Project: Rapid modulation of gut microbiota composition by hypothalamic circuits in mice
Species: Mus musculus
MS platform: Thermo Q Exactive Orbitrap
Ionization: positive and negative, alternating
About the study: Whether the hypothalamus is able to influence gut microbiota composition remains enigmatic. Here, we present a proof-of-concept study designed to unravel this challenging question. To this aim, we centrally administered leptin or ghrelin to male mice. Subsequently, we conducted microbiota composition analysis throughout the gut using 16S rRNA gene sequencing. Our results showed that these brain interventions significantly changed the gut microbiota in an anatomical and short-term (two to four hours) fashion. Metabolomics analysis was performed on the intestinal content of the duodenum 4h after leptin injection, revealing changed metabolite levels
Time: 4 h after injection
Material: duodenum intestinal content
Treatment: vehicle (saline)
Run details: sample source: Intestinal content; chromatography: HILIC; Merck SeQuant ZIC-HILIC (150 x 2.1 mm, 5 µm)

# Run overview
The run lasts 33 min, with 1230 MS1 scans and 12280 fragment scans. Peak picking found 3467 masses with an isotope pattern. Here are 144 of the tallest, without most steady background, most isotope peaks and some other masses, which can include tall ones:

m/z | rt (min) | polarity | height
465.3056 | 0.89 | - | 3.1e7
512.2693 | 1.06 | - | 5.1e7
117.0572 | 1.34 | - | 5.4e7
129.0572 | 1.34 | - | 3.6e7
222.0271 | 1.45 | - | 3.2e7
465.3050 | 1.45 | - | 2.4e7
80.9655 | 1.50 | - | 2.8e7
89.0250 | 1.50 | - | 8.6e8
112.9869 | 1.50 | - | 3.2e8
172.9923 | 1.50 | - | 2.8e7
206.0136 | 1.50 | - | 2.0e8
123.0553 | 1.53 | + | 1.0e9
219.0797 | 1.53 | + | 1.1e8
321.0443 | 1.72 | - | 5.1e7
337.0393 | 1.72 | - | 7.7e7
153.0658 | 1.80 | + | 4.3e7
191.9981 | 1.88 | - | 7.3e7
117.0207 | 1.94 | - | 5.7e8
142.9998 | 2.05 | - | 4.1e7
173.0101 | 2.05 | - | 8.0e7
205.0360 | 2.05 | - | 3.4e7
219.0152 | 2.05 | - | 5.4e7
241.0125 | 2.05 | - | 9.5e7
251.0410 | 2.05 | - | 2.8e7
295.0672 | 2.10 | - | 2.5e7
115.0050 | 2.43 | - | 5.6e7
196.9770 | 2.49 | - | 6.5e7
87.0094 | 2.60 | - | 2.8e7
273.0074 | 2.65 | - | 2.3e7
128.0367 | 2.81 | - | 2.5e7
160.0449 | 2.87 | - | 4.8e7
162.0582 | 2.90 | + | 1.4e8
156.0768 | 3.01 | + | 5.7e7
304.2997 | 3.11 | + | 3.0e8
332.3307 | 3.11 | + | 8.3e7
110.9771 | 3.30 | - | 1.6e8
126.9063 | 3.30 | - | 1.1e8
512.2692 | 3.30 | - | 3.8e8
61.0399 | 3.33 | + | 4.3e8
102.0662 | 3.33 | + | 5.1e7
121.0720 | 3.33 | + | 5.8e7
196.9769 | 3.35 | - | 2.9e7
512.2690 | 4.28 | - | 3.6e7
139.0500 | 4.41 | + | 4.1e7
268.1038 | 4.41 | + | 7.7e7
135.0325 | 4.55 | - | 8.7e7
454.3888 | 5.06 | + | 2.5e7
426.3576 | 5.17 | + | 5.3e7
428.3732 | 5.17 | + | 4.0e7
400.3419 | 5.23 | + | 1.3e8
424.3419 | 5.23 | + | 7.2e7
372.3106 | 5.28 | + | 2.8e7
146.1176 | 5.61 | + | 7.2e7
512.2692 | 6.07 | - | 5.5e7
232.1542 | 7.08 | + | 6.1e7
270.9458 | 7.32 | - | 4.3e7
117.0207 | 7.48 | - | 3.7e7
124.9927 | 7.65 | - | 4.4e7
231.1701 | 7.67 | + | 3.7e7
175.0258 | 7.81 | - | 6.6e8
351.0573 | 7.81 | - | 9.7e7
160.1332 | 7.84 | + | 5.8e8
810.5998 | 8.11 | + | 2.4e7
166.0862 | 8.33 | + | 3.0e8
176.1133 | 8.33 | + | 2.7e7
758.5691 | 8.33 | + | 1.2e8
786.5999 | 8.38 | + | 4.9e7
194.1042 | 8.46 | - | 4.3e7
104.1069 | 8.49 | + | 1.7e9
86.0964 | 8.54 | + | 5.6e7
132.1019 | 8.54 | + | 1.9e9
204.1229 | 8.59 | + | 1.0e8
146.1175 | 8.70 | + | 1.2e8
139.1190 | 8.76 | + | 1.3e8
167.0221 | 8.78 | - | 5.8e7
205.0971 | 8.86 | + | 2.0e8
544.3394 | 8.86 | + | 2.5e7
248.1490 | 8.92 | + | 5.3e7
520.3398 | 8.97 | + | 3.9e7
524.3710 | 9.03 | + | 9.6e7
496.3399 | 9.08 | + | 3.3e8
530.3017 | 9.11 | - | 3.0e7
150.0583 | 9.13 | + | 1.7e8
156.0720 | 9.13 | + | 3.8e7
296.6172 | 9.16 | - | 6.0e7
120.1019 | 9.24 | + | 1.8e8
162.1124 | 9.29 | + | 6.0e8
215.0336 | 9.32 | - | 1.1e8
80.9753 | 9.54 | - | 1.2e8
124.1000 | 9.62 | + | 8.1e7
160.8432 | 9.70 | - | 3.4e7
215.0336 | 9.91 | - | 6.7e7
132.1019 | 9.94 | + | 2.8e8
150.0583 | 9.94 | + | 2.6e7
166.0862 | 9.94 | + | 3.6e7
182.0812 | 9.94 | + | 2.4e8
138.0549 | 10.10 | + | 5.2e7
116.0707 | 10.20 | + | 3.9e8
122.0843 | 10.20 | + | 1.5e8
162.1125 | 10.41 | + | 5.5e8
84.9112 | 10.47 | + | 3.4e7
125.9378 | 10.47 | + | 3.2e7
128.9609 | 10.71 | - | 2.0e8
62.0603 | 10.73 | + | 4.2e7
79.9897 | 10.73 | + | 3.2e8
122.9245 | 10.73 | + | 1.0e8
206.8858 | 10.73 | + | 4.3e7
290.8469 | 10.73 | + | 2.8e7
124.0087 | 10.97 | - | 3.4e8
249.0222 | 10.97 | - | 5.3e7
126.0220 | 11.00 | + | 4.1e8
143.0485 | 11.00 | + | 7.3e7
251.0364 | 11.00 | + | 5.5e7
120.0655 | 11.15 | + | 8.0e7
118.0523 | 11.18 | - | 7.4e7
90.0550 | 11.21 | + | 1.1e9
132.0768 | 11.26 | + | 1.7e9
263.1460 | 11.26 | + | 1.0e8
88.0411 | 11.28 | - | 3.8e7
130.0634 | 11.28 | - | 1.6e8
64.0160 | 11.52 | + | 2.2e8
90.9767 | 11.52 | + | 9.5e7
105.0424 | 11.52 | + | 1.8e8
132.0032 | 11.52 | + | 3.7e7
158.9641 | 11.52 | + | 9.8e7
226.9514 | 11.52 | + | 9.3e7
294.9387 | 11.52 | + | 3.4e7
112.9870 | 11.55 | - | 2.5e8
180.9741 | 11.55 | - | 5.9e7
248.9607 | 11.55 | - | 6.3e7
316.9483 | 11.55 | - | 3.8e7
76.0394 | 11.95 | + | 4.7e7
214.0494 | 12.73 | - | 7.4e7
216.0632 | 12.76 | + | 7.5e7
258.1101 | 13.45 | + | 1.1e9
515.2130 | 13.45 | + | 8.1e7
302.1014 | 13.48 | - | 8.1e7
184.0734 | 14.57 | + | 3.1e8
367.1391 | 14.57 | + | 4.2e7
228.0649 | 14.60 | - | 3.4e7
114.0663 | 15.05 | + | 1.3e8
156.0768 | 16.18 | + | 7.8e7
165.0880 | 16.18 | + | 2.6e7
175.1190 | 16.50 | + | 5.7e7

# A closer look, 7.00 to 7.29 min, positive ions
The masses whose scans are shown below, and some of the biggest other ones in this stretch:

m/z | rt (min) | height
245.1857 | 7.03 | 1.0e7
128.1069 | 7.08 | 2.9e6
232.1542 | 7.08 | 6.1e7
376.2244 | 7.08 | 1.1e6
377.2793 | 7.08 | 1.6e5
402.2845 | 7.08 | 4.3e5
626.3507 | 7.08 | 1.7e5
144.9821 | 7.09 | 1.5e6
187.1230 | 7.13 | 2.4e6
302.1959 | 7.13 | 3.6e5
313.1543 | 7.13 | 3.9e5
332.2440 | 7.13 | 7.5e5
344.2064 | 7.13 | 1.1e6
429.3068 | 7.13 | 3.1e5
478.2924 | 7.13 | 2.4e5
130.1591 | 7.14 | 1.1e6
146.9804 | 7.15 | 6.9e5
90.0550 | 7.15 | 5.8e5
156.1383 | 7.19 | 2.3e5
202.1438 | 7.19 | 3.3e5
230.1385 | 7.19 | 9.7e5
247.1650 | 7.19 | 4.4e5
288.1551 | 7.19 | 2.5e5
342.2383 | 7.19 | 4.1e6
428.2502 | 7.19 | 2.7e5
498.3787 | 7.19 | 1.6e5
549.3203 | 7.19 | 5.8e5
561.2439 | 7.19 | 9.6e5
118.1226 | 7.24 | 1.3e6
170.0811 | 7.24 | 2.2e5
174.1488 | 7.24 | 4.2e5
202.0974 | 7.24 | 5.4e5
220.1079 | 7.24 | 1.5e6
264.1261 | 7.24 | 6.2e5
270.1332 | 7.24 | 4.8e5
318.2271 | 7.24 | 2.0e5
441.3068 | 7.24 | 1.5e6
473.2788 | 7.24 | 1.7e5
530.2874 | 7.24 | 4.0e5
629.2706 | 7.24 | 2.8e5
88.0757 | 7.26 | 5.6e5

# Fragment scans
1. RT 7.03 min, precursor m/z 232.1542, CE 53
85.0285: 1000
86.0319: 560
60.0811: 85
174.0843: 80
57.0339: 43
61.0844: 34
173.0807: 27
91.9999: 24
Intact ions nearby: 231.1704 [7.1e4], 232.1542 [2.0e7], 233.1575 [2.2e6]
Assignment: C11H21NO4, seen as [M+H]+: CAR 4:0.
Peak assignments: 85.0285 C4H5O2+ | 60.0811 C3H10N+ | 57.0339 C3H5O+

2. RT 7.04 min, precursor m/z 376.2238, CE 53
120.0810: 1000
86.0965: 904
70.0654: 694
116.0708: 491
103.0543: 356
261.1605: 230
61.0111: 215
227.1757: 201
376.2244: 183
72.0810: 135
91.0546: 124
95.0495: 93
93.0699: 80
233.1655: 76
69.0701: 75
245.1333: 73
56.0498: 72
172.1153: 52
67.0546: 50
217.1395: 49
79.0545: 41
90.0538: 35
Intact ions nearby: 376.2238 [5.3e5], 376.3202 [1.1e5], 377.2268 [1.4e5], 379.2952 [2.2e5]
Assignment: By mass alone: 120.0810 C8H10N+, 116.0708 C5H10NO2+, 103.0543 C8H7+, 95.0495 C6H7O+, 93.0699 C7H9+, 91.0546 C7H7+, 86.0965 C5H12N+, 72.0810 C4H10N+, 70.0654 C4H8N+, 69.0701 C5H9+, 56.0498 C3H6N+. Often a marker: 120.0810 (phenylalanine immonium), 86.0965 (leucine or isoleucine immonium), 70.0654 (proline immonium); isomers are possible. Candidate ion formulas, none certain: C18H35NO5P+ 0.09.

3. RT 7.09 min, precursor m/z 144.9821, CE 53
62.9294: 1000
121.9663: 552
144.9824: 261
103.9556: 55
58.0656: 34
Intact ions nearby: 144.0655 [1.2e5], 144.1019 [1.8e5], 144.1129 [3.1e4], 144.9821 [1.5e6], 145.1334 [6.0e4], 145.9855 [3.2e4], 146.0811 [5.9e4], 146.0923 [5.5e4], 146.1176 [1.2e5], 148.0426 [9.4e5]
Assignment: Reads as inorganic or metal-containing ion. Confidence 0.80.

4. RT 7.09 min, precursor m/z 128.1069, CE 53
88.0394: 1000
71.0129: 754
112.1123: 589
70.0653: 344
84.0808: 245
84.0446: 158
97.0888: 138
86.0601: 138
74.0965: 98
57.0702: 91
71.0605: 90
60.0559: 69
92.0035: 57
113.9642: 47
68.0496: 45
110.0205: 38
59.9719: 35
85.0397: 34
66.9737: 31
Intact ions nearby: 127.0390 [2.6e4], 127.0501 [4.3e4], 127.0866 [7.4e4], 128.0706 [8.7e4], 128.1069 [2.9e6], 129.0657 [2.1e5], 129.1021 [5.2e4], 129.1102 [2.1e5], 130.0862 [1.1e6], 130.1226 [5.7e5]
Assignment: The ion is C7H14NO+. Much of the strong signal is not assigned to this ion.

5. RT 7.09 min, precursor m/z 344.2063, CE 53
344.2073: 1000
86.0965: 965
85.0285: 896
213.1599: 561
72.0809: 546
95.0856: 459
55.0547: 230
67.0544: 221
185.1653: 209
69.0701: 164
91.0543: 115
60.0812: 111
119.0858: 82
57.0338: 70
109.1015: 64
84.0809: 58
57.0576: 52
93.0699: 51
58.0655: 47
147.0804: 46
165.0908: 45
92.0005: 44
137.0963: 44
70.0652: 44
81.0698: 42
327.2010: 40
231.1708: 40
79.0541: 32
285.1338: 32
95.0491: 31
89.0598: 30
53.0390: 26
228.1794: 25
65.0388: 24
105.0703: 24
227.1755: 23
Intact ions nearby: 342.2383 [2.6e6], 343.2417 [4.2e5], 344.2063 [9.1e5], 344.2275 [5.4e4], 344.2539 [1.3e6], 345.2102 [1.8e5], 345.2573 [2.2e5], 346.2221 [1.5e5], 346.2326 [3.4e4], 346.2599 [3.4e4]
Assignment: Tentatively the lipid CAR 10:2;O2 (C17H29NO6, [M+H]+). Confidence 0.62. The spectrum may be mixed.
Peak assignments: 344.2073 C17H30NO6+ precursor | 165.0908 C10H13O2+ | 147.0804 C10H11O+ | 137.0963 C9H13O+ | 119.0858 C9H11+ | 109.1015 C8H13+ | 95.0856 C7H11+ | 93.0699 C7H9+ | 91.0543 C7H7+ | 86.0965 C5H12N+ | 85.0285 C4H5O2+ | 84.0809 C5H10N+ | 81.0698 C6H9+ | 72.0809 C4H10N+ | 70.0652 C4H8N+ | 69.0701 C5H9+ | 67.0544 C5H7+ | 60.0812 C3H10N+ | 58.0655 C3H8N+ | 57.0338 C3H5O+ | 55.0547 C4H7+

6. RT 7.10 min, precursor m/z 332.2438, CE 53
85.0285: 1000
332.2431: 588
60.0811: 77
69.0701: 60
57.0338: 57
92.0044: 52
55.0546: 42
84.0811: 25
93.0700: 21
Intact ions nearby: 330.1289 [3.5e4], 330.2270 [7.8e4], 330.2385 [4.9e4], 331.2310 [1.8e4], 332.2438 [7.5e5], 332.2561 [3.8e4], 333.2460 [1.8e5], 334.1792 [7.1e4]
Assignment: Level 3: CAR 10:0;O | C17H33NO5 | [M+H]+.
Peak assignments: 332.2431 C17H34NO5+ precursor | 85.0285 C4H5O2+ | 69.0701 C5H9+ | 60.0811 C3H10N+ | 57.0338 C3H5O+ | 55.0546 C4H7+

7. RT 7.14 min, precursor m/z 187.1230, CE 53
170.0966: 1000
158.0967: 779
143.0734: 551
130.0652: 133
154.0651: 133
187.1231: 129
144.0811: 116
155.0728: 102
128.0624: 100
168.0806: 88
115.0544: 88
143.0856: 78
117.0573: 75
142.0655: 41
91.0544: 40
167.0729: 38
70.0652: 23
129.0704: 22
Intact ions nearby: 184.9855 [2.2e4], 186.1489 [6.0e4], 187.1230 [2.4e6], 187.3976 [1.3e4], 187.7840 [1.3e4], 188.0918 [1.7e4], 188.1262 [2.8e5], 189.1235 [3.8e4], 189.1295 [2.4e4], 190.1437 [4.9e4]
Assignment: [M+H]+ of C12H14N2; best candidate, uncertain: Tetrahydroharman, CC1NCCc2c1[nH]c1ccccc21. Confidence 0.61.
Candidates for C12H14N2 [M+H]+, with the chance of each: Tetrahydroharman, CC1NCCc2c1[nH]c1ccccc21 0.61 | 1-methyl-2,3,4,5-tetrahydro-1H-pyrido[4,3-b]indole, CC1NCCc2[nH]c3ccccc3c21 0.06 | other 0.33
Peak assignments: 187.1231 C12H15N2+ precursor | 170.0966 C12H12N+ (loss of NH3) | 158.0967 C11H12N+ (loss of CH3N) | 155.0728 C11H9N+• | 144.0811 C10H10N+ (loss of C2H5N) | 143.0856 C11H11+ (loss of CH4N2) | 143.0734 C10H9N+• | 142.0655 C10H8N+ (loss of C2H7N) | 130.0652 C9H8N+ (loss of C3H7N) | 128.0624 C10H8+• | 115.0544 C9H7+ (loss of C3H8N2)

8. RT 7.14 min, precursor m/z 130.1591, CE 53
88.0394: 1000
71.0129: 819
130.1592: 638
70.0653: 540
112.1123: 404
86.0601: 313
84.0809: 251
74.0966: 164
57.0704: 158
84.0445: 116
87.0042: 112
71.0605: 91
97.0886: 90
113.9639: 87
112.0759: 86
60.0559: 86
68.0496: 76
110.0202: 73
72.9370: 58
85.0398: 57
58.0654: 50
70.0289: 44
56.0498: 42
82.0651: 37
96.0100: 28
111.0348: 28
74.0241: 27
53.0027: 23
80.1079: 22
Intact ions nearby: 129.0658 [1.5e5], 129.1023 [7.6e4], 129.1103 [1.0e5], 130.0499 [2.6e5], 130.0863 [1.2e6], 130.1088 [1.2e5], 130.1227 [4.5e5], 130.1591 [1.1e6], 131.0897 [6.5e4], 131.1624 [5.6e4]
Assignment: The ion is C8H20N+. Much of the strong signal is not assigned to this ion. The spectrum may be mixed.

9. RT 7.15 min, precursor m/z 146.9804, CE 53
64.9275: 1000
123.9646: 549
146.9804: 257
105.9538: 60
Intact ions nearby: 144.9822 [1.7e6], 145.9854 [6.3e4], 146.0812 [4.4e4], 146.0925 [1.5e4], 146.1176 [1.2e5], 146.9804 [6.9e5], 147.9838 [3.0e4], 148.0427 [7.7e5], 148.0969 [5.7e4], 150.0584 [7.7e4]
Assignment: Reads as inorganic or metal-containing ion. Confidence 0.80.

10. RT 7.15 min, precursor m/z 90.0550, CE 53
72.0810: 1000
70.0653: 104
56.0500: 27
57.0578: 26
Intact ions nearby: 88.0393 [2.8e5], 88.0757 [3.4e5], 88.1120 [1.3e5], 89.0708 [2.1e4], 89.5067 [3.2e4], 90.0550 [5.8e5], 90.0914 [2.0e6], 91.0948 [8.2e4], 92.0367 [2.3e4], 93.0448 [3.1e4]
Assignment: The ion is C3H8NO2+. Much of the strong signal is not assigned to this ion. The spectrum may be mixed.

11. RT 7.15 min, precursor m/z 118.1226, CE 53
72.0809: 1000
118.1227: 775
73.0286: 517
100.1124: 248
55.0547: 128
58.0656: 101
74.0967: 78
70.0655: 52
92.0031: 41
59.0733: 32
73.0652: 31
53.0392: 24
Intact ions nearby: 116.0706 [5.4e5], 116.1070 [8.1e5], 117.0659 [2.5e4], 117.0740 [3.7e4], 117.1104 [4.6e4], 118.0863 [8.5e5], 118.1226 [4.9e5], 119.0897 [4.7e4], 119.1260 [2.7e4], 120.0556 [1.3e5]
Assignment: [M+H]+ of C6H15NO; best candidate, uncertain: N,N-Diethylethanolamine, CCN(CC)CCO. Confidence 0.62. The spectrum may be mixed.
Candidates for C6H15NO [M+H]+, with the chance of each: N,N-Diethylethanolamine, CCN(CC)CCO 0.62 | other 0.38
Peak assignments: 118.1227 C6H16NO+ precursor | 100.1124 C6H14N+ (loss of H2O) | 74.0967 C4H12N+ (loss of C2H4O) | 72.0809 C4H10N+ (loss of C2H6O) | 70.0655 C4H8N+ | 58.0656 C3H8N+ (loss of C3H8O) | 55.0547 C4H7+

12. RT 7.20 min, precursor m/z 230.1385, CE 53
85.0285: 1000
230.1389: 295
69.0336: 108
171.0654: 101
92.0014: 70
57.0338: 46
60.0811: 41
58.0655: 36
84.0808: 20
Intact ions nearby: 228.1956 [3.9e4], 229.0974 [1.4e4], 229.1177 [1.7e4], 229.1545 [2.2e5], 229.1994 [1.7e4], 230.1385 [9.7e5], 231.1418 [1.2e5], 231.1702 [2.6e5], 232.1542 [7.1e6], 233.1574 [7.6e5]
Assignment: acylcarnitine; CAR 4:1; C11H19NO4; [M+H]+.
Peak assignments: 230.1389 C11H20NO4+ precursor | 171.0654 C8H11O4+ (loss of C3H9N) | 85.0285 C4H5O2+ | 69.0336 C4H5O+ | 60.0811 C3H10N+ | 57.0338 C3H5O+

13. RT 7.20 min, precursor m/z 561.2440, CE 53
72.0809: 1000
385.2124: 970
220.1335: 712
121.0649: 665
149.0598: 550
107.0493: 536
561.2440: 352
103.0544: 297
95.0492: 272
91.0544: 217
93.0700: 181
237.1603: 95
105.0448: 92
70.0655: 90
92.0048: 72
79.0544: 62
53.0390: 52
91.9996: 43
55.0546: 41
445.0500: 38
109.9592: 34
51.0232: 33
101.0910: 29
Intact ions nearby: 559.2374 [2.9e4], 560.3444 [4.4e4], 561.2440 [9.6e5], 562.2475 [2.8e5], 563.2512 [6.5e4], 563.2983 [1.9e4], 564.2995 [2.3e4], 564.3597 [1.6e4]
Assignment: The ion is C28H37N2O10+. Confidence 0.90. Class: Organooxygen compounds.
Peak assignments: 561.2440 C28H37N2O10+ precursor | 385.2124 C22H29N2O4+ | 237.1603 C13H21N2O2+ | 220.1335 C13H18NO2+ | 149.0598 C9H9O2+ | 121.0649 C8H9O+ | 107.0493 C7H7O+ | 105.0448 C6H5N2+ | 103.0544 C8H7+ | 95.0492 C6H7O+ | 93.0700 C7H9+ | 91.0544 C7H7+ | 79.0544 C6H7+ | 72.0809 C4H10N+ | 70.0655 C4H8N+ | 55.0546 C4H7+ | 53.0390 C4H5+

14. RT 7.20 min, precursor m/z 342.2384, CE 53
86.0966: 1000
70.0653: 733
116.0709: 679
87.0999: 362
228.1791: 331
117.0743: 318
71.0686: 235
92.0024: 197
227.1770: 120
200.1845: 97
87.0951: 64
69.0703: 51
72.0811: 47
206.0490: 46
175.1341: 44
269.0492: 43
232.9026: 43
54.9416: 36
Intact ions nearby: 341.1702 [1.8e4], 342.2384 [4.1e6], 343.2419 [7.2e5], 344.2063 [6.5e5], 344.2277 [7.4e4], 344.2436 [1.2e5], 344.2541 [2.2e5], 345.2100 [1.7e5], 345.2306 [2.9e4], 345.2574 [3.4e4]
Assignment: [M+H]+ of C17H31N3O4; a weak lead is Ile-Ile-Pro, CCC(C)C(N)C(=O)NC(C(=O)N1CCCC1C(=O)O)C(C)CC or something close to it. Confidence 0.51.
Peak assignments: 116.0709 C5H10NO2+ | 86.0966 C5H12N+ | 72.0811 C4H10N+ | 70.0653 C4H8N+ | 69.0703 C5H9+

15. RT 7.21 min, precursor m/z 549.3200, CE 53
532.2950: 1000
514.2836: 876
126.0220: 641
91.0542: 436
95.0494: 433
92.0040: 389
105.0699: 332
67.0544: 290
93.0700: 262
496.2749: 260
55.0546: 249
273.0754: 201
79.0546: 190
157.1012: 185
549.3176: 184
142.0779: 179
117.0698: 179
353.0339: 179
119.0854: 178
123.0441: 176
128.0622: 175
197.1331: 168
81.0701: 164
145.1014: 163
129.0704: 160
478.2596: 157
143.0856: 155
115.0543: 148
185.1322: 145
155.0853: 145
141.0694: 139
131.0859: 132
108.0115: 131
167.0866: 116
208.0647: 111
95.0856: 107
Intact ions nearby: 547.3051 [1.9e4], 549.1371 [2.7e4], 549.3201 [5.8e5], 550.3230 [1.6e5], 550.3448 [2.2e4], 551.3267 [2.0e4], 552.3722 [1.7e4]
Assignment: Ion formula probably C26H49N2O8S+. This spectrum alone may not be enough to confirm it. Confidence 0.76.
Peak assignments: 549.3176 C26H49N2O8S+ precursor | 532.2950 C26H46NO8S+ (loss of NH3) | 514.2836 C26H44NO7S+ (loss of H2O + NH3) | 208.0647 C7H14NO4S+ | 197.1331 C15H17+ | 185.1322 C14H17+ | 167.0866 C13H11+ | 157.1012 C12H13+ | 155.0853 C12H11+ | 145.1014 C11H13+ | 143.0856 C11H11+ | 142.0779 C11H10+• | 141.0694 C11H9+ | 131.0859 C10H11+ | 129.0704 C10H9+ | 128.0622 C10H8+• | 126.0220 C2H8NO3S+ | 123.0441 C7H7O2+ | 119.0854 C9H11+ | 117.0698 C9H9+ | 115.0543 C9H7+ | 108.0115 C2H6NO2S+ | 105.0699 C8H9+ | 95.0856 C7H11+ | 95.0494 C6H7O+ | 93.0700 C7H9+ | 91.0542 C7H7+ | 81.0701 C6H9+ | 79.0546 C6H7+ | 67.0544 C5H7+ | 55.0546 C4H7+

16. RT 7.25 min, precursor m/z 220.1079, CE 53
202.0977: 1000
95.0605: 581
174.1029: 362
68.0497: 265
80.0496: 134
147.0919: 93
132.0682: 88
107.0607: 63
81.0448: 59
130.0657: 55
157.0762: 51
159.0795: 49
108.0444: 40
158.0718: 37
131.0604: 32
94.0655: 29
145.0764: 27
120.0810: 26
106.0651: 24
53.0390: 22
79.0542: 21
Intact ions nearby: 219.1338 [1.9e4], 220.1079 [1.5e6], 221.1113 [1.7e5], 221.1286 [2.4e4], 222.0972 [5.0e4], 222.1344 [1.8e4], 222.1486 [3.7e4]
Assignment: Ion C11H14N3O2+, likely [M+H]+ of C11H13N3O2; structure open. Confidence 1.00.
Candidates for C11H13N3O2 [M+H]+, with the chance of each: O=Cc1ccc(CO)n1CCc1c[nH]cn1 (in silico) 0.15 | 2-(1H-imidazol-5-yl)-4-(1H-pyrrol-3-yl)butanoic acid, O=C(O)C(CCc1cc[nH]c1)c1cnc[nH]1 0.03 | other 0.82
Peak assignments: 202.0977 C11H12N3O+ (loss of H2O) | 174.1029 C10H12N3+ (loss of CH2O2) | 157.0762 C10H9N2+ (loss of CH5NO2) | 147.0919 C9H11N2+ (loss of C2H3NO2) | 130.0657 C9H8N+ (loss of C2H6N2O2) | 107.0607 C6H7N2+ | 95.0605 C5H7N2+ | 81.0448 C4H5N2+ | 80.0496 C5H6N+ | 68.0497 C4H6N+

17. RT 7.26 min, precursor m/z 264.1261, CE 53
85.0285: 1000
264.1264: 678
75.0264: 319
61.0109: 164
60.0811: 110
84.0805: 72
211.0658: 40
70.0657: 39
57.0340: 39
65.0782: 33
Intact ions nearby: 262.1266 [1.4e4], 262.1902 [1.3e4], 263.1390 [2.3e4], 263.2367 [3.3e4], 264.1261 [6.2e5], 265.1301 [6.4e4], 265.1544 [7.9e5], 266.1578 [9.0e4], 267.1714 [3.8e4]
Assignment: The ion is C11H22NO4S+. Confidence 0.97.
Peak assignments: 264.1264 C11H22NO4S+ precursor | 85.0285 C4H5O2+ | 84.0805 C5H10N+ | 75.0264 C3H7S+ | 61.0109 C2H5S+ | 60.0811 C3H10N+

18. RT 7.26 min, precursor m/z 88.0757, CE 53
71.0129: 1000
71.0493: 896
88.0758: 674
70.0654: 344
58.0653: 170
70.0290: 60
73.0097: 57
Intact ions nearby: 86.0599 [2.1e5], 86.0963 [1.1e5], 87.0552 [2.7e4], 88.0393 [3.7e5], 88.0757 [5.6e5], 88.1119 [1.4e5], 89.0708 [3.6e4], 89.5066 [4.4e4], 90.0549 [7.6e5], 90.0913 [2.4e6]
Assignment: The ion is C4H10NO+. Confidence 1.00.
Peak assignments: 88.0758 C4H10NO+ precursor | 71.0493 C4H7O+ (loss of NH3) | 70.0654 C4H8N+ (loss of H2O) | 58.0653 C3H8N+ (loss of CH2O)

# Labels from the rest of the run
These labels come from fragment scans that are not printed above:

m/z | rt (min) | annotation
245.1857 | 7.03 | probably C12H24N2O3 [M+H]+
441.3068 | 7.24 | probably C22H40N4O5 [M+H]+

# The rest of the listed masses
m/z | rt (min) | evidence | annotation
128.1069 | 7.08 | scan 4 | probably C7H14NO+ (the spectrum may be mixed)
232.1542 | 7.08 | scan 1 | putatively CAR 4:0, C11H21NO4 [M+H]+
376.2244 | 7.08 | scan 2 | unlabelled
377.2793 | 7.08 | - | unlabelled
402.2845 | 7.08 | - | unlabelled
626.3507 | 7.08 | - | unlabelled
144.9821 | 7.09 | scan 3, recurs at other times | probably an inorganic or metal-containing ion (perhaps background, or a peak's tail)
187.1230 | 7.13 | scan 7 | tentatively Tetrahydroharman, C12H14N2 [M+H]+
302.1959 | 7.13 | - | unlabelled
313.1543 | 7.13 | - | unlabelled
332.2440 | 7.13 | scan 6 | CAR 10:0;O, C17H33NO5 [M+H]+
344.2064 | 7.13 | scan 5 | tentatively CAR 10:2;O2, C17H29NO6 [M+H]+ (the spectrum may be mixed)
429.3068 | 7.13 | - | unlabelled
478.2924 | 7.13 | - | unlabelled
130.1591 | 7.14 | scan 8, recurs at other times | probably C8H20N+ (the spectrum may be mixed) (perhaps background, or a peak's tail)
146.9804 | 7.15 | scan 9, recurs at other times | probably an inorganic or metal-containing ion (perhaps background, or a peak's tail)
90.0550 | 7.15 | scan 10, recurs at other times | probably C3H8NO2+ (the spectrum may be mixed) (perhaps background, or a peak's tail)
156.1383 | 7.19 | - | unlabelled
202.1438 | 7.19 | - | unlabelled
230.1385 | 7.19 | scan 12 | CAR 4:1, C11H19NO4 [M+H]+
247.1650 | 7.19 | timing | probably [M+NH4]+ of the molecule that gives 230.1385 (CAR 4:1)
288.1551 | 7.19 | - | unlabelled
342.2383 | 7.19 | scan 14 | tentatively Ile-Ile-Pro or an isomer, C17H31N3O4 [M+H]+
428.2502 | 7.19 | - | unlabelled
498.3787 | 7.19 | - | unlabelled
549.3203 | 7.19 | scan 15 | tentatively C26H49N2O8S+
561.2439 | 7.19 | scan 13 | C28H37N2O10+
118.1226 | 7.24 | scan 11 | tentatively N,N-Diethylethanolamine, C6H15NO [M+H]+ (the spectrum may be mixed), usually a lab contaminant
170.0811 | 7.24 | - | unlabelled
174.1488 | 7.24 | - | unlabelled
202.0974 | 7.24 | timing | probably [M+H-H2O]+ of the molecule that gives 220.1079 (C11H13N3O2)
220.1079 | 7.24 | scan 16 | probably C11H13N3O2 [M+H]+
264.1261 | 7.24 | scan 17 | C11H22NO4S+
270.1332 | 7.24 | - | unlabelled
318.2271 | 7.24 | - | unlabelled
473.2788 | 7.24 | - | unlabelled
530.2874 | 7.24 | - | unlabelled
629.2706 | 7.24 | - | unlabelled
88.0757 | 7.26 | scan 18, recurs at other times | C4H10NO+ (perhaps background, or a peak's tail)

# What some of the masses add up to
- At 7.19 min, 2 masses probably come from one molecule, CAR 4:1 (C11H19NO4): 230.1385 [M+H]+ and 247.1650 [M+NH4]+.
- At 7.24 min, 2 masses probably come from one molecule, C11H13N3O2: 220.1079 [M+H]+ and 202.0974 [M+H-H2O]+.